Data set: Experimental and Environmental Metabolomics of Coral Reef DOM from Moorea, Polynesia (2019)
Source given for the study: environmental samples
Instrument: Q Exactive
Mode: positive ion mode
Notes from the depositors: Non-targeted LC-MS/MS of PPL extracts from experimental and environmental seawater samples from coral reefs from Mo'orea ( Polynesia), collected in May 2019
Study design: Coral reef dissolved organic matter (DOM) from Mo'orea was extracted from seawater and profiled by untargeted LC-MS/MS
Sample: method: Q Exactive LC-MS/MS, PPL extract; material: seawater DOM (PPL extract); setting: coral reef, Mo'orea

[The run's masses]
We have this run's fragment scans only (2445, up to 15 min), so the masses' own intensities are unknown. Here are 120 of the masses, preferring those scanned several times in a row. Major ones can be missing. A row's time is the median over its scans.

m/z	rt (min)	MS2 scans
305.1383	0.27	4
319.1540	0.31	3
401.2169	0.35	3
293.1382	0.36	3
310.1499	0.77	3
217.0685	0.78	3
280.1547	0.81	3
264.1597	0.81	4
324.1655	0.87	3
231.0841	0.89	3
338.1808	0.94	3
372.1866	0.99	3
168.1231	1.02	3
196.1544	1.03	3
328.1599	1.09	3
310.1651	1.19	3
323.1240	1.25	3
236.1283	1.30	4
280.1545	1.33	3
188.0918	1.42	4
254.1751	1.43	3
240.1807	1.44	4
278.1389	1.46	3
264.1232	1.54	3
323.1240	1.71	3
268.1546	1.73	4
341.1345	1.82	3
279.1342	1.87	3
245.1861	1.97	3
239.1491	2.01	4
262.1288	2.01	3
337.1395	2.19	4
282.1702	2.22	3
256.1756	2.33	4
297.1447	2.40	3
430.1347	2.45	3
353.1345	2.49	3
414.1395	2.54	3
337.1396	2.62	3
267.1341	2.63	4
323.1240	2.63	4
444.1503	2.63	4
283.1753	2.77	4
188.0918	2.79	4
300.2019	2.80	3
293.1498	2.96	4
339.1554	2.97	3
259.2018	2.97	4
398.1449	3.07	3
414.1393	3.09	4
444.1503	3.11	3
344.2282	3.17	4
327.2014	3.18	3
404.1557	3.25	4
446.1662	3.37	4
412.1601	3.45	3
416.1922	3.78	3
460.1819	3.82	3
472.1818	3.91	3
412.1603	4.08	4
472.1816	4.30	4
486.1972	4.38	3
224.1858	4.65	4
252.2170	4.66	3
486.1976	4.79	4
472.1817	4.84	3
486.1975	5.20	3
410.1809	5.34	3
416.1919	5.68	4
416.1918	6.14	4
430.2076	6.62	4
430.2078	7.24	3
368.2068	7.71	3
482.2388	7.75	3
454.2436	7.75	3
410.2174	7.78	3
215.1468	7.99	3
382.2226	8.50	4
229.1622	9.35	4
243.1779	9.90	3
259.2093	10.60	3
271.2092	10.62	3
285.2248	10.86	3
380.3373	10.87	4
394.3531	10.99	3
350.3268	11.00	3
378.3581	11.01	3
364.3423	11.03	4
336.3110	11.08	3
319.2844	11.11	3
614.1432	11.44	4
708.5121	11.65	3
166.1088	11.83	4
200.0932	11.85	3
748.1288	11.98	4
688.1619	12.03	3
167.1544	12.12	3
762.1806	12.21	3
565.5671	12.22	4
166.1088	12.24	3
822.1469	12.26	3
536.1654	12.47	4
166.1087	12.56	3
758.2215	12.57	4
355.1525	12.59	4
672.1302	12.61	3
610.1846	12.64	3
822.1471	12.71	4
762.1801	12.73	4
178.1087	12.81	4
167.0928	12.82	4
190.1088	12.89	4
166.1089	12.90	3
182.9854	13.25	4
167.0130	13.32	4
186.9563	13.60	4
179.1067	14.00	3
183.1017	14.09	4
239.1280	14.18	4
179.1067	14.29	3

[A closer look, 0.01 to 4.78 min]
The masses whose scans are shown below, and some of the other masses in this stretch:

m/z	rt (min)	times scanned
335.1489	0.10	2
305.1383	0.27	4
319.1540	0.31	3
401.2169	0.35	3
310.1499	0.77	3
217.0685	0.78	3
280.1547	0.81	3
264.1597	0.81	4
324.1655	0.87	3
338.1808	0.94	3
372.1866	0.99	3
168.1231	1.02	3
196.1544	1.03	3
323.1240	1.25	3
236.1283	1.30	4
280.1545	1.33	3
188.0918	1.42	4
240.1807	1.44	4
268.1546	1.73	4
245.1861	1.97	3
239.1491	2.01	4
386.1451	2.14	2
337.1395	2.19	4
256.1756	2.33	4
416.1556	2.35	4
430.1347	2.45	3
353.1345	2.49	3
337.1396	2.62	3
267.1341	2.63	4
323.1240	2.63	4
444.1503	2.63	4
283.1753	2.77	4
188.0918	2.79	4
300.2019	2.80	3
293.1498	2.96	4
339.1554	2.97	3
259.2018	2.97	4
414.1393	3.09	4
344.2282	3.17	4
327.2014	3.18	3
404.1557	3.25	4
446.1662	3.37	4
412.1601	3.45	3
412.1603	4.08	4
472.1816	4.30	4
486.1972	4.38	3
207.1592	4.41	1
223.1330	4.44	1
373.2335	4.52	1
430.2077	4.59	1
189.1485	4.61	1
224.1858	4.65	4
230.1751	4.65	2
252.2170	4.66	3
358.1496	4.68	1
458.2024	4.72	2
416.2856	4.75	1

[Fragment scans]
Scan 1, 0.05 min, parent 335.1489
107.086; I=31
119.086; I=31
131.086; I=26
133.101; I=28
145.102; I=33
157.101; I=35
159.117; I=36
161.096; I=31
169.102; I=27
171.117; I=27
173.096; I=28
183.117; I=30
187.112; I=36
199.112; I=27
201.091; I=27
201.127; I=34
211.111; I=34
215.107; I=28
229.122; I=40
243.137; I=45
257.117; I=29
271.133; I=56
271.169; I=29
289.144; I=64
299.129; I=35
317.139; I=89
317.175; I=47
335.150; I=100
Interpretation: Ion formula C18H23O6+; adduct and structure open.
Peak assignments: 107.086 C8H11+; 119.086 C9H11+; 131.086 C10H11+; 133.101 C10H13+; 145.102 C11H13+; 157.101 C12H13+; 159.117 C12H15+; 161.096 C11H13O+; 169.102 C13H13+; 171.117 C13H15+; 173.096 C12H13O+; 183.117 C14H15+; 187.112 C13H15O+; 199.112 C14H15O+; 201.091 C13H13O2+; 201.127 C14H17O+; 211.111 C15H15O+; 215.107 C14H15O2+; 229.122 C15H17O2+; 243.137 C16H19O2+ loss of C2H4O4; 257.117 C16H17O3+ loss of C2H6O3; 271.133 C17H19O3+ loss of CH2O2 + H2O; 289.144 C17H21O4+ loss of CH2O2; 299.129 C18H19O4+ loss of 2 H2O; 317.139 C18H21O5+ loss of H2O; 335.150 C18H23O6+ (precursor)

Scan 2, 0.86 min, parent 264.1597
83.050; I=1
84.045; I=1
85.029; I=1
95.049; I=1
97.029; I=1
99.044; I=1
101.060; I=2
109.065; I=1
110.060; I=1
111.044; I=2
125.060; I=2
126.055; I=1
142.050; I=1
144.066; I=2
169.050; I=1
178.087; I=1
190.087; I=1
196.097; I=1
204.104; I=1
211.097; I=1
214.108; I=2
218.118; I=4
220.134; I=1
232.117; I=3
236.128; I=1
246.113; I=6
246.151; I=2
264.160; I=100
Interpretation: Ion formula probably C15H22NO3+.
Peak assignments: 83.050 C5H7O+; 84.045 C4H6NO+; 85.029 C4H5O2+; 95.049 C6H7O+; 97.029 C5H5O2+; 99.044 C5H7O2+; 101.060 C5H9O2+; 109.065 C7H9O+; 110.060 C6H8NO+; 111.044 C6H7O2+; 125.060 C7H9O2+; 126.055 C6H8NO2+; 142.050 C6H8NO3+; 144.066 C6H10NO3+; 178.087 C10H12NO2+ loss of C5H10O; 190.087 C11H12NO2+ loss of C4H10O; 196.097 C10H14NO3+ loss of C5H8; 218.118 C13H16NO2+ loss of C2H6O; 220.134 C13H18NO2+ loss of C2H4O; 236.128 C13H18NO3+ loss of C2H4; 264.160 C15H22NO3+ (precursor)

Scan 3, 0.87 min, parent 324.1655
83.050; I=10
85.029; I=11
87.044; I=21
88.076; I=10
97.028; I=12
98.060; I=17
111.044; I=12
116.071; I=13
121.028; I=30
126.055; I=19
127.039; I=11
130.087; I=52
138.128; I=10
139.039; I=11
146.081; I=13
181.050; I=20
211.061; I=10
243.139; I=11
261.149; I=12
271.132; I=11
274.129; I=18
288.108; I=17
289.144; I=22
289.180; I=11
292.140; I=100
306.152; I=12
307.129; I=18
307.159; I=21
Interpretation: Ion C13H26NO8+, likely [M+H]+ of C13H25NO8; structure open. This scan alone may not settle the call.
Peak assignments: 83.050 C5H7O+; 85.029 C4H5O2+; 87.044 C4H7O2+; 88.076 C4H10NO+; 97.028 C5H5O2+; 98.060 C5H8NO+; 111.044 C6H7O2+; 116.071 C5H10NO2+; 121.028 C7H5O2+; 126.055 C6H8NO2+; 127.039 C6H7O3+; 130.087 C6H12NO2+; 138.128 C9H16N+; 139.039 C7H7O3+; 146.081 C6H12NO3+; 211.061 C10H11O5+; 274.129 C12H20NO6+; 292.140 C12H22NO7+ loss of CH4O

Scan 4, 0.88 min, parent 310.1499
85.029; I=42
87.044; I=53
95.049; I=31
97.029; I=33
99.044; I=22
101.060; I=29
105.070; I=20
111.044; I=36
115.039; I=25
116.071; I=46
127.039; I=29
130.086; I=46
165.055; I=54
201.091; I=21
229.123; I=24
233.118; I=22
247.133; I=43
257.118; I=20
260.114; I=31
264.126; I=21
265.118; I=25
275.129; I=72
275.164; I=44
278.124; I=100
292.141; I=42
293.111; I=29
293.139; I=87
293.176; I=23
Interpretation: Ion C12H24NO8+, likely [M+H]+ of C12H23NO8; structure open. This scan alone may not settle the call.
Peak assignments: 85.029 C4H5O2+; 87.044 C4H7O2+; 95.049 C6H7O+; 97.029 C5H5O2+; 99.044 C5H7O2+; 101.060 C5H9O2+; 105.070 C8H9+; 111.044 C6H7O2+; 115.039 C5H7O3+; 116.071 C5H10NO2+; 127.039 C6H7O3+; 130.086 C6H12NO2+; 165.055 C9H9O3+; 260.114 C11H18NO6+; 278.124 C11H20NO7+ loss of CH4O

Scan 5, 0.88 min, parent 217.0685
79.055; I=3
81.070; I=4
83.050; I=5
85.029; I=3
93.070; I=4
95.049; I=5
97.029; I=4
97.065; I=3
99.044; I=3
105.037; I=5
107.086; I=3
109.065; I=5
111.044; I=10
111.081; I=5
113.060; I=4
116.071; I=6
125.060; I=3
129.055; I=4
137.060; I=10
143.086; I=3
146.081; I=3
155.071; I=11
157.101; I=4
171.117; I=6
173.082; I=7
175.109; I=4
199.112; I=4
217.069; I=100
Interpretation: Ion C7H14NaO6+, likely [M+Na]+ of C7H14O6; structure open.

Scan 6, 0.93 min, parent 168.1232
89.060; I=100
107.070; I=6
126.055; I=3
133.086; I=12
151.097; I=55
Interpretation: Likely Triethylene glycol, OCCOCCOCCO (C6H14O4, [M+NH4]+).
Peak assignments: 89.060 C4H9O2+; 107.070 C4H11O3+ loss of C2H7NO; 133.086 C6H13O3+ loss of H2O + NH3; 151.097 C6H15O4+ loss of NH3
Candidates for C6H14O4 [M+NH4]+, with the chance of each: Triethylene glycol, OCCOCCOCCO (81%); something else (19%)

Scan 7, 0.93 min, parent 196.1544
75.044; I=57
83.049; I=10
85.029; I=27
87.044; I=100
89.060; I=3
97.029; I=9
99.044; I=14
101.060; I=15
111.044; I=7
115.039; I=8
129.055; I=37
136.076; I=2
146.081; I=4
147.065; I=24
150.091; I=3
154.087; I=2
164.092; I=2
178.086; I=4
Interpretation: Ion C8H22NO4+, likely [M+NH4]+ of C8H18O4; structure open.
Peak assignments: 75.044 C3H7O2+; 83.049 C5H7O+; 85.029 C4H5O2+; 87.044 C4H7O2+; 99.044 C5H7O2+; 101.060 C5H9O2+

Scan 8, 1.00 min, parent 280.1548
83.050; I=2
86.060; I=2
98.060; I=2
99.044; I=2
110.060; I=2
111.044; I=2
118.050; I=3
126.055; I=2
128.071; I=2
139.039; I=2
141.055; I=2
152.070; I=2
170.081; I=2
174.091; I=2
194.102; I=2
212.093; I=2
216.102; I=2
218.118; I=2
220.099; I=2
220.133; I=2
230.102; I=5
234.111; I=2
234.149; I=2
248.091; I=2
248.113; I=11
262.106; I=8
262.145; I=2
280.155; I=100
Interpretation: Ion formula probably C15H22NO4+.
Peak assignments: 83.050 C5H7O+; 86.060 C4H8NO+; 98.060 C5H8NO+; 99.044 C5H7O2+; 110.060 C6H8NO+; 111.044 C6H7O2+; 118.050 C4H8NO3+; 126.055 C6H8NO2+; 128.071 C6H10NO2+; 139.039 C7H7O3+; 141.055 C7H9O3+; 152.070 C8H10NO2+; 170.081 C8H12NO3+; 174.091 C11H12NO+; 212.093 C10H14NO4+ loss of C5H8; 216.102 C13H14NO2+; 218.118 C13H16NO2+ loss of C2H6O2; 220.133 C13H18NO2+ loss of C2H4O2; 234.149 C14H20NO2+ loss of CH2O2; 280.155 C15H22NO4+ (precursor)

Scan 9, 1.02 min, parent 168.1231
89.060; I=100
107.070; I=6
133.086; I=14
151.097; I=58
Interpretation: Likely Triethylene glycol, OCCOCCOCCO (C6H14O4, [M+NH4]+). Likely class: Organooxygen compounds.
Peak assignments: 89.060 C4H9O2+; 107.070 C4H11O3+ loss of C2H7NO; 133.086 C6H13O3+ loss of H2O + NH3; 151.097 C6H15O4+ loss of NH3
Candidates for C6H14O4 [M+NH4]+, with the chance of each: Triethylene glycol, OCCOCCOCCO (81%); something else (19%)

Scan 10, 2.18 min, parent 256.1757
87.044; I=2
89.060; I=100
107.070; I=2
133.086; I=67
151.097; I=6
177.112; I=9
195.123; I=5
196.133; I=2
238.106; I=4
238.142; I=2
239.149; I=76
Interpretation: [M+NH4]+ of C10H22O6: pentaethylene glycol, OCCOCCOCCOCCOCCO.
Peak assignments: 89.060 C4H9O2+; 133.086 C6H13O3+; 151.097 C6H15O4+; 177.112 C8H17O4+; 195.123 C8H19O5+ loss of C2H7NO; 239.149 C10H23O6+ loss of NH3
Candidates for C10H22O6 [M+NH4]+, with the chance of each: pentaethylene glycol, OCCOCCOCCOCCOCCO (91%); something else (9%)

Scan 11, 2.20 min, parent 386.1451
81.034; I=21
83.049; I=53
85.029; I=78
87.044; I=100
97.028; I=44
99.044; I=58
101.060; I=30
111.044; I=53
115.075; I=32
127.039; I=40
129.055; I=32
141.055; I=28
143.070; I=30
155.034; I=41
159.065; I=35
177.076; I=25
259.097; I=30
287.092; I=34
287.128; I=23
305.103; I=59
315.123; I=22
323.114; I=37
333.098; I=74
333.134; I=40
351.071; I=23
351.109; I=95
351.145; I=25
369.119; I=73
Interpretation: Ion C17H24NO9+, likely [M+NH4]+ of C17H20O9; structure open.
Peak assignments: 81.034 C5H5O+; 83.049 C5H7O+; 85.029 C4H5O2+; 87.044 C4H7O2+; 97.028 C5H5O2+; 99.044 C5H7O2+; 101.060 C5H9O2+; 111.044 C6H7O2+; 115.075 C6H11O2+; 127.039 C6H7O3+; 129.055 C6H9O3+; 141.055 C7H9O3+; 143.070 C7H11O3+; 155.034 C7H7O4+; 159.065 C7H11O4+; 177.076 C7H13O5+; 259.097 C15H15O4+; 287.092 C16H15O5+; 305.103 C16H17O6+; 333.098 C17H17O7+ loss of 2 H2O + NH3; 369.119 C17H21O9+ loss of NH3

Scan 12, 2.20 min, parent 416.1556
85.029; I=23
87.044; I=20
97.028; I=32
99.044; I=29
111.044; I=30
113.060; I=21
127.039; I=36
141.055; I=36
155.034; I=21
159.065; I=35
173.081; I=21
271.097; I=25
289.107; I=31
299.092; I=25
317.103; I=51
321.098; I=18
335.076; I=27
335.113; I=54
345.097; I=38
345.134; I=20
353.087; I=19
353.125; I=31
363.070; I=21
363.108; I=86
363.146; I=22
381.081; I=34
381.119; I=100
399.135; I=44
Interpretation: Ion C18H26NO10+, likely [M+NH4]+ of C18H22O10; structure open.
Peak assignments: 85.029 C4H5O2+; 87.044 C4H7O2+; 97.028 C5H5O2+; 99.044 C5H7O2+; 111.044 C6H7O2+; 113.060 C6H9O2+; 127.039 C6H7O3+; 141.055 C7H9O3+; 155.034 C7H7O4+; 159.065 C7H11O4+; 173.081 C8H13O4+; 271.097 C16H15O4+; 289.107 C16H17O5+; 299.092 C17H15O5+; 317.103 C17H17O6+; 321.098 C16H17O7+; 335.076 C16H15O8+; 335.113 C17H19O7+; 345.097 C18H17O7+; 353.087 C16H17O9+; 363.108 C18H19O8+ loss of 2 H2O + NH3; 381.119 C18H21O9+ loss of H2O + NH3

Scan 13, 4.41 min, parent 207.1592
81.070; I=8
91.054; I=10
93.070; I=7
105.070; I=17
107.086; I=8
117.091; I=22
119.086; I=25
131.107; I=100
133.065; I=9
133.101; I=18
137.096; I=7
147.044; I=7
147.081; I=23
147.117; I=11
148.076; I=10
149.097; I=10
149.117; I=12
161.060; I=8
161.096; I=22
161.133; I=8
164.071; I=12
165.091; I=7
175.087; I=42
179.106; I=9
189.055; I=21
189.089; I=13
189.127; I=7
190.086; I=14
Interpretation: Ion C10H23O4+, likely [M+H]+ of C10H22O4; structure open.

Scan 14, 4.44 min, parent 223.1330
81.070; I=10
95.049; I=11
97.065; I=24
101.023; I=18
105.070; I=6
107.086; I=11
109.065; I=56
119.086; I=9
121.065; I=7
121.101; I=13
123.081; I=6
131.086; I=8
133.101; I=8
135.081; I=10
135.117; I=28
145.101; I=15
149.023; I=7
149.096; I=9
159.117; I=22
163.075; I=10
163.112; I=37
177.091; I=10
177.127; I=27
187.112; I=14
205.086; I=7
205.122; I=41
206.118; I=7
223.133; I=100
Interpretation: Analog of parthenolide (C=C1C(=O)OC2C1CCC(C)=CCCC1(C)OC21); mass difference -26.0157, -C2H2. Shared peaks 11, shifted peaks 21. Formula C13H18O3, [M+H]+. Treat the relationship as a lead only.
Peak assignments: 81.070 C6H9+; 95.049 C6H7O+; 97.065 C6H9O+; 105.070 C8H9+; 107.086 C8H11+; 109.065 C7H9O+; 119.086 C9H11+; 121.065 C8H9O+; 121.101 C9H13+; 123.081 C8H11O+; 131.086 C10H11+ loss of C3H8O3; 133.101 C10H13+ loss of C3H6O3; 135.081 C9H11O+ loss of C4H8O2; 135.117 C10H15+ loss of C3H4O3; 145.101 C11H13+ loss of C2H6O3; 149.096 C10H13O+ loss of C3H6O2; 159.117 C12H15+ loss of CH2O2 + H2O; 163.075 C10H11O2+ loss of C3H8O; 163.112 C11H15O+ loss of C2H4O2; 177.091 C11H13O2+ loss of C2H6O; 177.127 C12H17O+ loss of CH2O2; 187.112 C13H15O+ loss of 2 H2O; 205.122 C13H17O2+ loss of H2O; 223.133 C13H19O3+ (precursor)

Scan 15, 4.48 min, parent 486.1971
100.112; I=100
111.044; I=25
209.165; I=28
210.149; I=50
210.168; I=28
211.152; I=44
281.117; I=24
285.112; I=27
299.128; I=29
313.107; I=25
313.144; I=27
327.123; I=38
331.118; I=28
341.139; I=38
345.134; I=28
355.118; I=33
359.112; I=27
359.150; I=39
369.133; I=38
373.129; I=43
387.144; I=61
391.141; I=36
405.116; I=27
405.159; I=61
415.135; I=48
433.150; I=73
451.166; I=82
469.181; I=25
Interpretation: Ion formula C22H32NO11+; adduct and structure open.

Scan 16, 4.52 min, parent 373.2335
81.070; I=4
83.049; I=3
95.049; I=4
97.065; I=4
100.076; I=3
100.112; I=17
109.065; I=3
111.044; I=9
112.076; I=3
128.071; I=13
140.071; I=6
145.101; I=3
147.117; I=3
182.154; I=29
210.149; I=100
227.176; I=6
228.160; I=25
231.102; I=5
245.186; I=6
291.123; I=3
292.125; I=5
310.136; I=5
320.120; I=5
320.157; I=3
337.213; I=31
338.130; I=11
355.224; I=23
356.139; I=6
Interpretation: Tentatively O=C(O)CCCCC(=O)NCCCCCCNC(=O)CCCCC(=O)O or a related isomer (C18H32N2O6, [M+H]+).
Peak assignments: 100.112 C6H14N+; 111.044 C6H7O2+; 128.071 C6H10NO2+; 140.071 C7H10NO2+; 182.154 C11H20NO+; 210.149 C12H20NO2+; 227.176 C12H23N2O2+; 228.160 C12H22NO3+; 245.186 C12H25N2O3+; 337.213 C18H29N2O4+ loss of 2 H2O; 355.224 C18H31N2O5+ loss of H2O
Candidates for C18H32N2O6 [M+H]+, with the chance of each: O=C(O)CCCCC(=O)NCCCCCCNC(=O)CCCCC(=O)O (24%); something else (76%)

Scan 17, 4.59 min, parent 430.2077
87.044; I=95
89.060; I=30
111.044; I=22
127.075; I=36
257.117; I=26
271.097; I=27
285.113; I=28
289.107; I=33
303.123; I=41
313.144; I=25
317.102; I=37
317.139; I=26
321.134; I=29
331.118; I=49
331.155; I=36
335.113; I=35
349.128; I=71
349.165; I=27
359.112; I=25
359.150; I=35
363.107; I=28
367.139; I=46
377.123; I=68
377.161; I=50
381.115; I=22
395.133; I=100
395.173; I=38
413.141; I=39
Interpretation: Ion C20H32NO9+, likely [M+NH4]+ of C20H28O9; structure open.
Peak assignments: 87.044 C4H7O2+; 89.060 C4H9O2+; 111.044 C6H7O2+; 127.075 C7H11O2+; 285.113 C17H17O4+; 303.123 C17H19O5+; 313.144 C19H21O4+; 317.102 C17H17O6+; 317.139 C18H21O5+; 321.134 C17H21O6+; 331.118 C18H19O6+; 331.155 C19H23O5+; 335.113 C17H19O7+; 349.128 C18H21O7+; 349.165 C19H25O6+; 359.150 C20H23O6+; 367.139 C18H23O8+; 377.161 C20H25O7+ loss of 2 H2O + NH3
Candidates for C20H28O9 [M+NH4]+, with the chance of each: COC1C2OC(=O)C(C2(O)C(C)C)C2(O)C3OC3C3(CC(C(C)O)C(=O)O3)C12C (in silico) (6%); COC1C(O)C2C(=C3C(O)C(O)C4(CC(C(C)O)C(=O)O4)C31C)C(=O)OC2(C)C (4%); something else (90%)

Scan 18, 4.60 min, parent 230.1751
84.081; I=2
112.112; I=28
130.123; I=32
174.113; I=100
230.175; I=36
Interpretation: Likely Icaridin, CCC(C)OC(=O)N1CCCCC1CCO (C12H23NO3, [M+H]+). Likely class: Piperidines.
Peak assignments: 112.112 C7H14N+; 130.123 C7H16NO+; 174.113 C8H16NO3+ loss of C4H8; 230.175 C12H24NO3+ (precursor)
Candidates for C12H23NO3 [M+H]+, with the chance of each: Icaridin, CCC(C)OC(=O)N1CCCCC1CCO (81%); something else (19%)

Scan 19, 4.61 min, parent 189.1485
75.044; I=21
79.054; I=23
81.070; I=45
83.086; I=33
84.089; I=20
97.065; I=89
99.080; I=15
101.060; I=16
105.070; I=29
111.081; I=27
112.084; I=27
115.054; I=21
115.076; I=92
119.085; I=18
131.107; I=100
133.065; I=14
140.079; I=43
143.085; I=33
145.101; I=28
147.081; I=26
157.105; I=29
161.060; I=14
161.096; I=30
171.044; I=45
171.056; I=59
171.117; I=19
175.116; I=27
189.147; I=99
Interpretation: Small ions: 131.107 C7H15O2+, 115.076 C6H11O2+, 101.060 C5H9O2+, 99.080 C6H11O+, 83.086 C6H11+, 75.044 C3H7O2+.

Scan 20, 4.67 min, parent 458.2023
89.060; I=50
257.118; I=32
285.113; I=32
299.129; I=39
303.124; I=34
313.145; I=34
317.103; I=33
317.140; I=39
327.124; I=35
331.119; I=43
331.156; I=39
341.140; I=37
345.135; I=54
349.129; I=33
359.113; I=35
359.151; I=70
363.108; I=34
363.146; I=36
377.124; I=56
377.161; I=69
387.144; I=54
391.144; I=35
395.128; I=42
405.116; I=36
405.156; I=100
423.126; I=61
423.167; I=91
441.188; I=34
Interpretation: Ion formula C21H32NO10+; adduct and structure open.

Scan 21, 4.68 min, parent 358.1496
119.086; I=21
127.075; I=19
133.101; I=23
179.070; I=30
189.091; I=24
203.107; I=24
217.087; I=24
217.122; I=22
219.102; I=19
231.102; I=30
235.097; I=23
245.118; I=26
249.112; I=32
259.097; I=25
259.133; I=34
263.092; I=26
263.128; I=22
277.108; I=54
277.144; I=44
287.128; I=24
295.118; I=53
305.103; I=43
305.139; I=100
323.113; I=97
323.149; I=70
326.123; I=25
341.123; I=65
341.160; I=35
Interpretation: Ion formula C16H24NO8+; adduct and structure open.
Peak assignments: 119.086 C9H11+; 127.075 C7H11O2+; 133.101 C10H13+; 179.070 C10H11O3+; 189.091 C12H13O2+; 203.107 C13H15O2+; 217.087 C13H13O3+; 217.122 C14H17O2+; 219.102 C13H15O3+; 231.102 C14H15O3+; 235.097 C13H15O4+; 245.118 C15H17O3+; 249.112 C14H17O4+; 259.097 C15H15O4+; 263.092 C14H15O5+; 263.128 C15H19O4+ loss of CH5NO4; 277.108 C15H17O5+; 295.118 C15H19O6+ loss of CH5NO2; 305.103 C16H17O6+ loss of 2 H2O + NH3; 323.113 C16H19O7+ loss of H2O + NH3; 326.123 C15H20NO7+ loss of CH4O; 341.123 C16H21O8+ loss of NH3

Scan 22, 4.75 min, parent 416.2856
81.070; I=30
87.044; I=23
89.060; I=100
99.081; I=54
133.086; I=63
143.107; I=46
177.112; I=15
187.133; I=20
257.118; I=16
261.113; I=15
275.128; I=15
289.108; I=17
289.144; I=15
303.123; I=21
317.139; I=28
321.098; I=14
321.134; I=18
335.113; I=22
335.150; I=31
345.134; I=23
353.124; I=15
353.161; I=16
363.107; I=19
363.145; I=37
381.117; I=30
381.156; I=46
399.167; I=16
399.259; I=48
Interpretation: Ion C18H42NO9+, likely [M+NH4]+ of C18H38O9; structure open. Much of the strong signal is not assigned to this ion.

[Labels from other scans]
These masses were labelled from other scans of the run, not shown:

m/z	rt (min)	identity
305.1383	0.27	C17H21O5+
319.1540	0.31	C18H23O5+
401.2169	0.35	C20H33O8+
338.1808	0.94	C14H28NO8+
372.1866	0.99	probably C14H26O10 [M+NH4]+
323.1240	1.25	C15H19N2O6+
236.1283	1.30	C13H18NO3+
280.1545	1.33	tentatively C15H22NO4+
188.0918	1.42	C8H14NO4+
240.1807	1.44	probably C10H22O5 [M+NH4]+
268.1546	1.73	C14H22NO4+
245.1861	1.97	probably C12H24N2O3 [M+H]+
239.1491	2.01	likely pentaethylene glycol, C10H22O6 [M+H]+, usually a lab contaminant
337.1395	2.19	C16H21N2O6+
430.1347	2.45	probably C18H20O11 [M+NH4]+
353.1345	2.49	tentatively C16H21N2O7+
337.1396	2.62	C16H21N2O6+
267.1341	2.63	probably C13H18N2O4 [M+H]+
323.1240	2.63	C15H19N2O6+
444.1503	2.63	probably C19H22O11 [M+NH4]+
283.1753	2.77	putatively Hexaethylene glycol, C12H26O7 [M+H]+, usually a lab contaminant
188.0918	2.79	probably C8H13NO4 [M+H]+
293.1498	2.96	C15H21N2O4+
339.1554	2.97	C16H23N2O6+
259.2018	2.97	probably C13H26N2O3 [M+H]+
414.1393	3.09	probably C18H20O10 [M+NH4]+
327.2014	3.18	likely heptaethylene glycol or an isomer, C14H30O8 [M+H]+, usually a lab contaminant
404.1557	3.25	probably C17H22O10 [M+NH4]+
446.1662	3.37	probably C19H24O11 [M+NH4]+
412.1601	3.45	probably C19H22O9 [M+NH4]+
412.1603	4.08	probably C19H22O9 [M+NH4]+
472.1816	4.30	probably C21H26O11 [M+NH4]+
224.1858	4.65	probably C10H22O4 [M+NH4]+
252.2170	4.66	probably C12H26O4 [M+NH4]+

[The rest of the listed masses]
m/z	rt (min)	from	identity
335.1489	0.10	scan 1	C18H23O6+
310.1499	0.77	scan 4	probably C12H23NO8 [M+H]+
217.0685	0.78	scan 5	probably C7H14O6 [M+Na]+
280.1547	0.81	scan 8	tentatively C15H22NO4+
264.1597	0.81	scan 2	tentatively C15H22NO3+
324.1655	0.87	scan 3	probably C13H25NO8 [M+H]+
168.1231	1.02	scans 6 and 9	likely Triethylene glycol, C6H14O4 [M+NH4]+, usually a lab contaminant
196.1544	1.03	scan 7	probably C8H18O4 [M+NH4]+
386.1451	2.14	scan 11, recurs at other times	probably C17H20O9 [M+NH4]+ (perhaps background, or a peak's tail)
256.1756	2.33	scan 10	pentaethylene glycol, C10H22O6 [M+NH4]+, usually a lab contaminant
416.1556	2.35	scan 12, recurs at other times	probably C18H22O10 [M+NH4]+ (perhaps background, or a peak's tail)
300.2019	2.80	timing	probably [M+NH4]+ of the molecule that gives 283.1753 (putatively Hexaethylene glycol), usually a lab contaminant
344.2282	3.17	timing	probably [M+NH4]+ of the molecule that gives 327.2014 (likely heptaethylene glycol or an isomer), usually a lab contaminant
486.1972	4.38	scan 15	probably C22H32NO11+
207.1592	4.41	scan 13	probably C10H22O4 [M+H]+
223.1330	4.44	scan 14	probably C13H18O3 [M+H]+
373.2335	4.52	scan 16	tentatively O=C(O)CCCCC(=O)NCCCCCCNC(=O)CCCCC(=O)O or an isomer, C18H32N2O6 [M+H]+, usually a lab contaminant
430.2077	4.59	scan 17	probably C20H28O9 [M+NH4]+
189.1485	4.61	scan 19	unknown
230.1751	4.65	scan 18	likely Icaridin, C12H23NO3 [M+H]+
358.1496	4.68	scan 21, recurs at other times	C16H24NO8+ (perhaps background, or a peak's tail)
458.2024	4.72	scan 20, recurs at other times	probably C21H32NO10+ (perhaps background, or a peak's tail)
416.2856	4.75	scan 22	probably C18H38O9 [M+NH4]+ (the spectrum may be mixed), in a PEG-type series, so probably a contaminant

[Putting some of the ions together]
- At 2.77 min, 2 masses probably come from one molecule, putatively Hexaethylene glycol (C12H26O7), usually a lab contaminant: 283.1753 [M+H]+ and 300.2019 [M+NH4]+.
- At 3.18 min, 2 masses probably come from one molecule, likely heptaethylene glycol or an isomer (C14H30O8), usually a lab contaminant: 327.2014 [M+H]+ and 344.2282 [M+NH4]+.